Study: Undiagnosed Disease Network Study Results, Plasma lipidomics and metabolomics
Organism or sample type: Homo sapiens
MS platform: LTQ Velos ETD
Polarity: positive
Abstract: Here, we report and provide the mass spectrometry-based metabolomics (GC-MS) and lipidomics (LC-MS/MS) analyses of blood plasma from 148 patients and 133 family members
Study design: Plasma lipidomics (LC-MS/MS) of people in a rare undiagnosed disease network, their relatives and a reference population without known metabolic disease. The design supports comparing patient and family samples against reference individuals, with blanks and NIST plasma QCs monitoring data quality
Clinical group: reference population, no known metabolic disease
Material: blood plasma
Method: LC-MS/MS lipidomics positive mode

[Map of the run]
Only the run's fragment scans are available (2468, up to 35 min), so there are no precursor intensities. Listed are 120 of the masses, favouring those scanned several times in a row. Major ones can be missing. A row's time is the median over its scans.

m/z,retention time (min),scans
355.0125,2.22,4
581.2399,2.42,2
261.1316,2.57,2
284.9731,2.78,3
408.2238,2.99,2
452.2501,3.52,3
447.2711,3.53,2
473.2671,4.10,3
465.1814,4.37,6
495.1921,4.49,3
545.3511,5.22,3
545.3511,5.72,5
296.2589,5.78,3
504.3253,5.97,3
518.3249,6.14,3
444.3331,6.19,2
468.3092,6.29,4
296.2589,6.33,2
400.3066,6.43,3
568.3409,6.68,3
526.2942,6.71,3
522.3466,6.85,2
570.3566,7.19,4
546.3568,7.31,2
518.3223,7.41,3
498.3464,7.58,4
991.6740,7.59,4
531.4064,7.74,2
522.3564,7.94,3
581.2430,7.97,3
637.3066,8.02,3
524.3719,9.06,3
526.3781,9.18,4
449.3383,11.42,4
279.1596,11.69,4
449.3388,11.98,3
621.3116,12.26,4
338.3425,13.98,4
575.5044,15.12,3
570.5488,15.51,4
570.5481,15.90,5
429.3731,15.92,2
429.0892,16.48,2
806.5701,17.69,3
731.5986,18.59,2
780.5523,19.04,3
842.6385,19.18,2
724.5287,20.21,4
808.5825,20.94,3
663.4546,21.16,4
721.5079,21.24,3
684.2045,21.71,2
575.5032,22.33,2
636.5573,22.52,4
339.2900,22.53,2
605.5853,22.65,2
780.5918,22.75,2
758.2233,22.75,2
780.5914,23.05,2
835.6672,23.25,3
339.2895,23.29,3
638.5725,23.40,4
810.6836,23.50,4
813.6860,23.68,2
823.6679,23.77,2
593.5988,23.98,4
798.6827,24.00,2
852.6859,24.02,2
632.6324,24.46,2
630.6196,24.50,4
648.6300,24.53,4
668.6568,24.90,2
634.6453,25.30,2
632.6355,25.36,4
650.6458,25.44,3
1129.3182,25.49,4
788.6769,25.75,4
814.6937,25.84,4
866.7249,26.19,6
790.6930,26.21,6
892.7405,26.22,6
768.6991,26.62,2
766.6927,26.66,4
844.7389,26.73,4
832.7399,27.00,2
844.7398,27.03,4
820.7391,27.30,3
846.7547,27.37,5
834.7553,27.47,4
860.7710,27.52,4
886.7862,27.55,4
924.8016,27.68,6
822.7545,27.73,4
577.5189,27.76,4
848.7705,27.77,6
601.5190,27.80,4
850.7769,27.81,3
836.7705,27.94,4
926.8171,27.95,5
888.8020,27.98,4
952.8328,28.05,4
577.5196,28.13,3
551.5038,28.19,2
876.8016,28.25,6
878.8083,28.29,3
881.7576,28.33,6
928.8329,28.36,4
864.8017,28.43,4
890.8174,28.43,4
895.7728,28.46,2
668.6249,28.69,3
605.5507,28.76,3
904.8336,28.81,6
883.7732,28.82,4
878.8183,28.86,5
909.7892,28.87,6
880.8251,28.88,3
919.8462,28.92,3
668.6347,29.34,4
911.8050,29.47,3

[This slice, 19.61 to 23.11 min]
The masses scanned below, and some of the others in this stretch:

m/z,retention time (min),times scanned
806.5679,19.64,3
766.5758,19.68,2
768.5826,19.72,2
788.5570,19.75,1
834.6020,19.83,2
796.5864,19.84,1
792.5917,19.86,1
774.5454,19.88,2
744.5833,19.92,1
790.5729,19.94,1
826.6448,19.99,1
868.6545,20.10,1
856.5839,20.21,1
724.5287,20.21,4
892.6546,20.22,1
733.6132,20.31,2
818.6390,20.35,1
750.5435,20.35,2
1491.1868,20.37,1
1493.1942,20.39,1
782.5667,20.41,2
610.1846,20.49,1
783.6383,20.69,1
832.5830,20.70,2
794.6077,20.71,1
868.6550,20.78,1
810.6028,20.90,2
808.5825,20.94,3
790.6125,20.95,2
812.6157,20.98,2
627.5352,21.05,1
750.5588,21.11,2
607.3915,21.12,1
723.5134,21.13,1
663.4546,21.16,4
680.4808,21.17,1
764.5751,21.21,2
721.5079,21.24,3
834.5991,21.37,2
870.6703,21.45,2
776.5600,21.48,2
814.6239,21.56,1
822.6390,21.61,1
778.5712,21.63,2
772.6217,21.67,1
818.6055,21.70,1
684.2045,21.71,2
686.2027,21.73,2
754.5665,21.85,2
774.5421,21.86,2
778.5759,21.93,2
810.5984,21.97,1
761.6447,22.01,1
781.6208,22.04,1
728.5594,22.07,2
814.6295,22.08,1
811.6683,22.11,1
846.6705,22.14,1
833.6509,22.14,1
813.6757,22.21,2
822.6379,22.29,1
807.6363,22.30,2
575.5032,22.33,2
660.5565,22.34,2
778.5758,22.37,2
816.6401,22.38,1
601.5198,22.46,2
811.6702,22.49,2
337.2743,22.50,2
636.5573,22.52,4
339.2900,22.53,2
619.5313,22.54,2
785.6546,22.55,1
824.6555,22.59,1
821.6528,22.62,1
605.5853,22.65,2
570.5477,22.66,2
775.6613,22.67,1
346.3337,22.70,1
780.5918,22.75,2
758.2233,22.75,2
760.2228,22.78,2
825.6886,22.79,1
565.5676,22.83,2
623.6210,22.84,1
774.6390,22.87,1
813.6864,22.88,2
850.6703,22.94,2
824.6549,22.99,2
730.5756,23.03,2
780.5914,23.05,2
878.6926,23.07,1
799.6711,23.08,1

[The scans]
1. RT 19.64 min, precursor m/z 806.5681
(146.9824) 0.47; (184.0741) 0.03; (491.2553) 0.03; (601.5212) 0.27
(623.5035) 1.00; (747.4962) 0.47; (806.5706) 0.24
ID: Tentative composition C44H82NNaO8P+. Likely class: Glycerophospholipids. A better scan would help confirm this.
Fragment ions:
  146.9824 C2H5NaO4P+
  601.5212 C39H69O4+
  747.4962 C41H73NaO8P+ (loss of C3H9N)
  806.5706 C44H82NNaO8P+ (precursor)

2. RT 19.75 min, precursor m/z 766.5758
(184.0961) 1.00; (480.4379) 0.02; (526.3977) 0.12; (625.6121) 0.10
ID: The ion is C44H81NO7P+. A better scan would help confirm this.

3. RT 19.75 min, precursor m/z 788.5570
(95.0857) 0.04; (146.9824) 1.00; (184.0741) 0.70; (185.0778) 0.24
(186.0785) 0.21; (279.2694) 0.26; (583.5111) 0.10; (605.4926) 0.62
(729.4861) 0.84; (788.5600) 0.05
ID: Lipid PC O-36:5 (C44H80NO7P, [M+Na]+); chains and positions are not fixed.
Fragment ions:
  95.0857 C7H11+
  146.9824 C2H5NaO4P+
  279.2694 C19H35O+
  583.5111 C39H67O3+
  729.4861 C41H71NaO7P+ (loss of C3H9N)
  788.5600 C44H80NNaO7P+ (precursor)

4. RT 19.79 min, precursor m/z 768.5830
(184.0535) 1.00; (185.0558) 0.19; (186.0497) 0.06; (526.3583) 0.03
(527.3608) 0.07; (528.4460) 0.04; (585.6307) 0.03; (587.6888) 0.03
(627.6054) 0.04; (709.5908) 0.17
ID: Tentative composition C44H81NO7P+. What was isolated is the M+2 isotope of that ion.

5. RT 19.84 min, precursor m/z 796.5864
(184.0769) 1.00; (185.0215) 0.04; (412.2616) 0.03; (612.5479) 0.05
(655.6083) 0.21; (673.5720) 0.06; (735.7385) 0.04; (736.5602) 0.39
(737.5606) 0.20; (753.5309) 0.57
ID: Tentative composition C45H83NO8P+.
Fragment ions:
  184.0769 C12H10NO+
  612.5479 C37H75NO3P+
  673.5720 C43H78O3P+
  753.5309 C42H76NO8P+•

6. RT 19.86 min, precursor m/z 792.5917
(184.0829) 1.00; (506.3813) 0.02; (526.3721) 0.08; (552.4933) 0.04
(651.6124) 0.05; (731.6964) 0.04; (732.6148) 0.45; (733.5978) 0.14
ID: Tentative composition C46H83NO7P+.

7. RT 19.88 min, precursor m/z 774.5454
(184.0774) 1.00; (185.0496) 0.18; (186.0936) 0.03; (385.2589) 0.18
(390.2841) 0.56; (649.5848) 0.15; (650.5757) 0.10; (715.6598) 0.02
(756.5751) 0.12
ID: Tentative composition C45H77NO7P+. A better scan would help confirm this.

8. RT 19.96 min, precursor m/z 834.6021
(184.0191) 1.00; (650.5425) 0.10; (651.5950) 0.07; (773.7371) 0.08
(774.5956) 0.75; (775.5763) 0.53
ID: Tentative composition C48H85NO8P+. Some main peaks are unassigned, so the spectrum may be mixed.

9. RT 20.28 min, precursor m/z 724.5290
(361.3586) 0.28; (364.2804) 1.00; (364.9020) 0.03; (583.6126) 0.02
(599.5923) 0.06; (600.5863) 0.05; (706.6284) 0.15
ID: Tentative composition C41H75NO7P+. A better scan would help confirm this.

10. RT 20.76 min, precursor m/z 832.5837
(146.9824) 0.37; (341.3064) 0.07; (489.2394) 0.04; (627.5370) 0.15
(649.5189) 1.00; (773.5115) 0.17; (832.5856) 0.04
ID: A weak lead: PC 38:4, C46H84NO8P, [M+Na]+.
Fragment ions:
  146.9824 C2H5NaO4P+
  341.3064 C21H41O3+
  489.2394 C25H39NaO6P+
  627.5370 C41H71O4+
  773.5115 C43H75NaO8P+ (loss of C3H9N)
  832.5856 C46H84NNaO8P+ (precursor)

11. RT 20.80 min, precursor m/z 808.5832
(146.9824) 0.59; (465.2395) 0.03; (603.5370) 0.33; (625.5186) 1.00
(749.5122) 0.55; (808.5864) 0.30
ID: Tentative composition C44H84NNaO8P+. Likely class: Glycerophospholipids.
Fragment ions:
  146.9824 C2H5NaO4P+
  603.5370 C39H71O4+
  749.5122 C41H75NaO8P+ (loss of C3H9N)
  808.5864 C44H84NNaO8P+ (precursor)

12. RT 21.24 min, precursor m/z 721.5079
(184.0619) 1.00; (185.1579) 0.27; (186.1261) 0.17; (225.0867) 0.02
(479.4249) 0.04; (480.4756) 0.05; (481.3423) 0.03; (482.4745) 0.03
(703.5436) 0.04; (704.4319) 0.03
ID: Tentative composition C38H73O12+. A better scan would help confirm this. Some main peaks are unassigned, so the spectrum may be mixed.

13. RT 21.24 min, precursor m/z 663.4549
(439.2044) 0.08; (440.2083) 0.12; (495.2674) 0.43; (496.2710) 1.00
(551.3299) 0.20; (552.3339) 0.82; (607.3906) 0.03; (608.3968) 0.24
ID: [M+H]+ of C42H63O4P, probably Tris(2,4-di-tert-butylphenyl)phosphate, CC(C)(C)c1ccc(OP(=O)(Oc2ccc(C(C)(C)C)cc2C(C)(C)C)Oc2ccc(C(C)(C)C)cc2C(C)(C)C)c(C(C)(C)C)c1.

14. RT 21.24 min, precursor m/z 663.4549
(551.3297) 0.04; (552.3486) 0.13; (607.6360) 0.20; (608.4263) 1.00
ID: The ion is C42H64O4P+. A better scan would help confirm this.

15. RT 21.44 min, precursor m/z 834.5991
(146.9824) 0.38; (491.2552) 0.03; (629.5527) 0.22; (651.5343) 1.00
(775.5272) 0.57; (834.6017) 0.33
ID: Tentative composition C46H86NNaO8P+. Likely class: Glycerophospholipids.
Fragment ions:
  146.9824 C2H5NaO4P+
  629.5527 C41H73O4+
  775.5272 C43H77NaO8P+ (loss of C3H9N)
  834.6017 C46H86NNaO8P+ (precursor)

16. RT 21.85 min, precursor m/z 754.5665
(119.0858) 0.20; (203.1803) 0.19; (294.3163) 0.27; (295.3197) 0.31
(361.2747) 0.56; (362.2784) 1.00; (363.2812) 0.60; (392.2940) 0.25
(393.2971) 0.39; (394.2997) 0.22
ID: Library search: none. No confident formula. Fragments with one fitting formula: 119.0858 C9H11+.

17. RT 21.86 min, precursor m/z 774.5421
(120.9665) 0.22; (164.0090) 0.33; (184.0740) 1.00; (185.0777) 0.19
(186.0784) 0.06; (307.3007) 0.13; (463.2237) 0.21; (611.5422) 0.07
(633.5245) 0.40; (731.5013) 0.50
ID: Tentative composition C43H78NNaO7P+. Likely class: Glycerophospholipids. A better scan would help confirm this.
Fragment ions:
  164.0090 C2H8NNaO4P+
  307.3007 C21H39O+
  463.2237 C23H37NaO6P+
  611.5422 C41H71O3+
  731.5013 C41H73NaO7P+ (loss of C2H5N)

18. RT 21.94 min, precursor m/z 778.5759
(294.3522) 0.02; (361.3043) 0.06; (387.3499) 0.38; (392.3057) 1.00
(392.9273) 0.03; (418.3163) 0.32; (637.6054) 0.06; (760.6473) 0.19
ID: The ion is C45H81NO7P+. Likely class: Glycerophospholipids. A better scan would help confirm this.
Fragment ions:
  387.3499 C26H45NO+•

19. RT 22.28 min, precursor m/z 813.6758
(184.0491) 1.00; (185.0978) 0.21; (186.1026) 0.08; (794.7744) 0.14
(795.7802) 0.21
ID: Tentative composition C47H92N2O6P+. What was isolated is the M+2 isotope of that ion.

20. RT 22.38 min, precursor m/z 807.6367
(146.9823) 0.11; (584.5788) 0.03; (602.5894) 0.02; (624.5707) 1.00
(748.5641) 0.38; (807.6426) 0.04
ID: A weak lead: SM 40:2;O2, C45H89N2O6P, [M+Na]+.
Fragment ions:
  146.9823 C2H5NaO4P+
  748.5641 C42H80NNaO6P+ (loss of C3H9N)
  807.6426 C45H89N2NaO6P+ (precursor)

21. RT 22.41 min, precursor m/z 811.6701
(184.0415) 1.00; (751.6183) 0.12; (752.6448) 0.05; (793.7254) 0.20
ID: Tentative composition C47H92N2O6P+. A better scan would help confirm this. Some main peaks are unassigned, so the spectrum may be mixed.

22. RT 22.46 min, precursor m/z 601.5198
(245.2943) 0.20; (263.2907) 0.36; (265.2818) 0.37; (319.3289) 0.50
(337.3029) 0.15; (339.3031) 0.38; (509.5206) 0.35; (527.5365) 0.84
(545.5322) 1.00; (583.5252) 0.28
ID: Tentative composition C39H69O4+. A better scan would help confirm this.

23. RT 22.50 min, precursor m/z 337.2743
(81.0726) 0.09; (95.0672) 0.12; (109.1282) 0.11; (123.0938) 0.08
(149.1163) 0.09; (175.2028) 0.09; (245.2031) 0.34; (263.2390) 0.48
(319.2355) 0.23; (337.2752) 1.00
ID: Tentative composition C21H37O3+.

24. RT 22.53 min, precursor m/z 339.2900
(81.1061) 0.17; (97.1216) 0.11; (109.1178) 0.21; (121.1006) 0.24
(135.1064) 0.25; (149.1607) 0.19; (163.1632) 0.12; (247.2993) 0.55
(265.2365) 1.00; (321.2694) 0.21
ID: The ion is C21H39O3+. A better scan would help confirm this.

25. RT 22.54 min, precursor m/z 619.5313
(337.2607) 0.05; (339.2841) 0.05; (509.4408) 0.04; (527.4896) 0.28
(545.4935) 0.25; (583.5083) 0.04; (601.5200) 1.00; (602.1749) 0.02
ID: Tentative composition C39H71O5+.
Fragment ions:
  545.4935 C36H65O3+ (loss of C3H6O2)
  583.5083 C39H67O3+ (loss of 2 H2O)
  601.5200 C39H69O4+ (loss of H2O)

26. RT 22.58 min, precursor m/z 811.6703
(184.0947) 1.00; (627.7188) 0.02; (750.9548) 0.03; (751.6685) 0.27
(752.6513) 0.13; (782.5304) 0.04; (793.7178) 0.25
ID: Tentative composition C47H92N2O6P+. A better scan would help confirm this.

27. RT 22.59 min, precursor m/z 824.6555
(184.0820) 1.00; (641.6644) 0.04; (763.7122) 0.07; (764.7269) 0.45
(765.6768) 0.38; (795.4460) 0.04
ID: Tentative composition C48H91NO7P+.

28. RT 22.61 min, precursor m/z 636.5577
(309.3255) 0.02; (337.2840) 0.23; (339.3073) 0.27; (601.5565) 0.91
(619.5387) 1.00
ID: The ion is C39H74NO5+. A better scan would help confirm this.

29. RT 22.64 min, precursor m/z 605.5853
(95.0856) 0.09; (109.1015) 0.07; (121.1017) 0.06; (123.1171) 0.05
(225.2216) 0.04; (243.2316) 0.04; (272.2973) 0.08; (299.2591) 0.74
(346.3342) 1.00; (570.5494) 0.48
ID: Reads as inorganic or metal-containing ion. A better scan would help confirm this.

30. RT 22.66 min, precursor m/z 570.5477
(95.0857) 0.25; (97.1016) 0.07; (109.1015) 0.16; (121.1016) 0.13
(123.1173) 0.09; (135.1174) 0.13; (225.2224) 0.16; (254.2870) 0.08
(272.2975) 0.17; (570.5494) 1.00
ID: Tentative composition C35H72NO4+. A better scan would help confirm this.
Fragment ions:
  95.0857 C7H11+
  97.1016 C7H13+
  109.1015 C8H13+
  121.1016 C9H13+
  123.1173 C9H15+
  135.1174 C10H15+
  225.2224 C15H29O+
  570.5494 C35H72NO4+ (precursor)

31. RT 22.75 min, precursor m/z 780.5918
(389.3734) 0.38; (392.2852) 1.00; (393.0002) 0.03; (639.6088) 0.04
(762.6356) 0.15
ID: Tentative composition C45H83NO7P+. A better scan would help confirm this.

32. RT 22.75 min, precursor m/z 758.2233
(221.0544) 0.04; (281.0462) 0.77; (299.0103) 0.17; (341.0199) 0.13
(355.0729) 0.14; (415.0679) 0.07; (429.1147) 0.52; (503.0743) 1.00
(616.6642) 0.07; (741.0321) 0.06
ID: Reads as siloxane background ion. A better scan would help confirm this.

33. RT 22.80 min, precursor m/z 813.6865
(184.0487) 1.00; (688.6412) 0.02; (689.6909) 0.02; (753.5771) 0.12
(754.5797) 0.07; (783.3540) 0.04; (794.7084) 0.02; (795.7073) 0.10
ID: Tentative composition C47H94N2O6P+.

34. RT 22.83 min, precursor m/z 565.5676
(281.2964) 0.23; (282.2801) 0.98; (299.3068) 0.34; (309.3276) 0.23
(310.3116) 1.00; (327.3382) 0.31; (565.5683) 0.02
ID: [M+H]+ of C36H72N2O2; probably N-[2-(hexadecanoylamino)ethyl]octadecanamide, CCCCCCCCCCCCCCCCCC(=O)NCCNC(=O)CCCCCCCCCCCCCCC or a near isomer. Likely class: Fatty Acyls.
Fragment ions:
  281.2964 C18H37N2+
  282.2801 C18H36NO+
  299.3068 C18H39N2O+
  309.3276 C20H41N2+
  310.3116 C20H40NO+
  327.3382 C20H43N2O+
  565.5683 C36H73N2O2+ (precursor)

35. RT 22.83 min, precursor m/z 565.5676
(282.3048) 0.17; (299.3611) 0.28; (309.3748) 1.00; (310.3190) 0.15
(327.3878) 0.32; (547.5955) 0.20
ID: Tentative composition C36H73N2O2+. A better scan would help confirm this. Some main peaks are unassigned, so the spectrum may be mixed.

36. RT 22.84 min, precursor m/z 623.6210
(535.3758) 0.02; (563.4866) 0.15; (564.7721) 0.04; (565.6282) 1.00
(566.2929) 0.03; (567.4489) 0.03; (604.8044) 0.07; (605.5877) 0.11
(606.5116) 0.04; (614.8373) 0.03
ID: Reads as inorganic or metal-containing ion. A better scan would help confirm this.

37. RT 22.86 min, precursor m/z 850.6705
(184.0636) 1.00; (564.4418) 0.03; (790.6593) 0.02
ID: Tentative composition C50H93NO7P+. A better scan would help confirm this.

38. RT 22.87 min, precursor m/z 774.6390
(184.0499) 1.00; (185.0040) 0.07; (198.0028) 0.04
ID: Tentative composition C44H89NO7P+.

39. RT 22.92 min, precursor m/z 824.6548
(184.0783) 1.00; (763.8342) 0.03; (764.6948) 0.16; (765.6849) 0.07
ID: Tentative composition C48H91NO7P+. A better scan would help confirm this. Some main peaks are unassigned, so the spectrum may be mixed.

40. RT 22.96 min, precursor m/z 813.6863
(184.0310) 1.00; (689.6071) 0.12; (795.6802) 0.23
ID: A weak lead: SM 42:2;O2, C47H93N2O6P, [M+H]+. A better scan would help confirm this.

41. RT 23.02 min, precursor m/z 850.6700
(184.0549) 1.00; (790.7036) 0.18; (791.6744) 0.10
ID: Tentative composition C50H93NO7P+. A better scan would help confirm this. Some main peaks are unassigned, so the spectrum may be mixed.

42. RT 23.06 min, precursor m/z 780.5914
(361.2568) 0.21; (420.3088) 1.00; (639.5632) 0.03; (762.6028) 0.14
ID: Tentative composition C45H83NO7P+. A better scan would help confirm this.

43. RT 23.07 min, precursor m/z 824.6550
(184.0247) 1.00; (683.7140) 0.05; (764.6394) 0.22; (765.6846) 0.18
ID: Tentative composition C48H91NO7P+. A better scan would help confirm this.

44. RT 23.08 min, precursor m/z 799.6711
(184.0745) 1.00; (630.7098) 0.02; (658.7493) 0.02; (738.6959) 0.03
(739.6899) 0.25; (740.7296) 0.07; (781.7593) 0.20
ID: SM 41:2;O2, C46H91N2O6P, [M+H]+; sphingomyelin by its class-specific fragments. Only the total of carbons and double bonds is known.
Fragment ions:
  184.0745 C5H15NO4P+

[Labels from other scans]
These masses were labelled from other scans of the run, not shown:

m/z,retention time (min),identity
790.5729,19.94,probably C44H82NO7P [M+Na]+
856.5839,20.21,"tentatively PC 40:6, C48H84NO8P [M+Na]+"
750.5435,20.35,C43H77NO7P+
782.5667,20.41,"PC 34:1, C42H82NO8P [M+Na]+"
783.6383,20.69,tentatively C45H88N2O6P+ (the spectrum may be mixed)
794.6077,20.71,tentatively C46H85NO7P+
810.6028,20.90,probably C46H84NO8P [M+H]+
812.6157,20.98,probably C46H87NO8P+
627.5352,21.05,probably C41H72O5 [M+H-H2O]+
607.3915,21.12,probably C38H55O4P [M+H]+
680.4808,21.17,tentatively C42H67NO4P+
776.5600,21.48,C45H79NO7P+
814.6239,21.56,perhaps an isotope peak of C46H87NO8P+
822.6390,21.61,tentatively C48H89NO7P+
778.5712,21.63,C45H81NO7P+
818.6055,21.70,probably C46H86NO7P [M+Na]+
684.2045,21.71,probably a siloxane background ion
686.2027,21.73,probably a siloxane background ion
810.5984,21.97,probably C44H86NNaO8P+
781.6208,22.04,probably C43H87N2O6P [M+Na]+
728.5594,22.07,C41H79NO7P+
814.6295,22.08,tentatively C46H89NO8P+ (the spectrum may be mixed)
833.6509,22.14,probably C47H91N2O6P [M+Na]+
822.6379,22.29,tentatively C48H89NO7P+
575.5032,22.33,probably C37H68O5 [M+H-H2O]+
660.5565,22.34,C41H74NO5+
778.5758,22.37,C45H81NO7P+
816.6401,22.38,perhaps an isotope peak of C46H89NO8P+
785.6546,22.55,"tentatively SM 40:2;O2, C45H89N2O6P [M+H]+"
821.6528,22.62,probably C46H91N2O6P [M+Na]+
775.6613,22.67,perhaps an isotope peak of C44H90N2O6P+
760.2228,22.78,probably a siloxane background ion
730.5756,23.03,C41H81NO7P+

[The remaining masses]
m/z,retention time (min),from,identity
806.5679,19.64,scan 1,tentatively C44H82NNaO8P+
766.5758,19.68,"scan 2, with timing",probably [M+H]+ of the molecule that gives 788.5570 (PC O-36:5)
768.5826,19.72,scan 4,perhaps an isotope peak of C44H81NO7P+
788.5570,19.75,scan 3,"PC O-36:5, C44H80NO7P [M+Na]+"
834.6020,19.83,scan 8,tentatively C48H85NO8P+ (the spectrum may be mixed)
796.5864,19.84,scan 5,tentatively C45H83NO8P+
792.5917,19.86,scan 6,tentatively C46H83NO7P+
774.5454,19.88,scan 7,tentatively C45H77NO7P+
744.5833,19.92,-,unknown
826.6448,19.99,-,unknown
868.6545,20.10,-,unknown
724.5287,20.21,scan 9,tentatively C41H75NO7P+
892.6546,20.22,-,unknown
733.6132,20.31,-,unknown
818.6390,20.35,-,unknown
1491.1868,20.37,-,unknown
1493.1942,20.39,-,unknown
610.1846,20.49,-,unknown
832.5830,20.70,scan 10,"tentatively PC 38:4, C46H84NO8P [M+Na]+"
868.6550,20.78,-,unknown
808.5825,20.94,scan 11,tentatively C44H84NNaO8P+
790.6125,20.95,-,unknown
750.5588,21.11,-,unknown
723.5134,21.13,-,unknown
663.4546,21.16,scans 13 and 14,"likely Tris(2,4-di-tert-butylphenyl)phosphate, C42H63O4P [M+H]+, usually a lab contaminant"
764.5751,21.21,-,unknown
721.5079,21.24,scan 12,tentatively C38H73O12+ (the spectrum may be mixed)
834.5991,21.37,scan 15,tentatively C46H86NNaO8P+
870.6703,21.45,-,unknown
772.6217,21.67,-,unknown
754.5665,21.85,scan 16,unknown
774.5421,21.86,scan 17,tentatively C43H78NNaO7P+
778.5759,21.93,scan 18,probably C45H81NO7P+
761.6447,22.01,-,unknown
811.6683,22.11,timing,probably [M+H]+ of the molecule that gives 833.6509 (C47H91N2O6P)
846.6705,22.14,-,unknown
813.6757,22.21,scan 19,perhaps an isotope peak of C47H92N2O6P+
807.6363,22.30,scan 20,"tentatively SM 40:2;O2, C45H89N2O6P [M+Na]+"
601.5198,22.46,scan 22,tentatively C39H69O4+
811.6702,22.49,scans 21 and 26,tentatively C47H92N2O6P+ (the spectrum may be mixed)
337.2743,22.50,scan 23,tentatively C21H37O3+
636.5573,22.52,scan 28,probably C39H74NO5+
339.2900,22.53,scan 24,probably C21H39O3+
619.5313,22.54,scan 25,tentatively C39H71O5+
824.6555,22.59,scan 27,tentatively C48H91NO7P+
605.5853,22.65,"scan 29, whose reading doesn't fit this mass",unknown
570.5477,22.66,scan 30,tentatively C35H72NO4+
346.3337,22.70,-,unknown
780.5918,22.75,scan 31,tentatively C45H83NO7P+
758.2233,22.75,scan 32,probably a siloxane background ion
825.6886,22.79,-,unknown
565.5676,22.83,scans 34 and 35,"likely N-[2-(hexadecanoylamino)ethyl]octadecanamide or an isomer, C36H72N2O2 [M+H]+, usually a lab contaminant"
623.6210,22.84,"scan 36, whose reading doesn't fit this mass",unknown
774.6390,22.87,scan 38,tentatively C44H89NO7P+
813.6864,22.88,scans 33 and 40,"tentatively SM 42:2;O2, C47H93N2O6P [M+H]+"
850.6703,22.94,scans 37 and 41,tentatively C50H93NO7P+
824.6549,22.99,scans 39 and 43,tentatively C48H91NO7P+ (the spectrum may be mixed)
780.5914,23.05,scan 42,tentatively C45H83NO7P+
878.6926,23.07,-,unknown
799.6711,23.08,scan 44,"SM 41:2;O2, C46H91N2O6P [M+H]+"

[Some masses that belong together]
- At 19.75 min, 2 masses probably come from one molecule, PC O-36:5 (C44H80NO7P): 788.5570 [M+Na]+ and 766.5758 [M+H]+.
- At 22.14 min, 2 masses probably come from one molecule, C47H91N2O6P: 833.6509 [M+Na]+ and 811.6683 [M+H]+.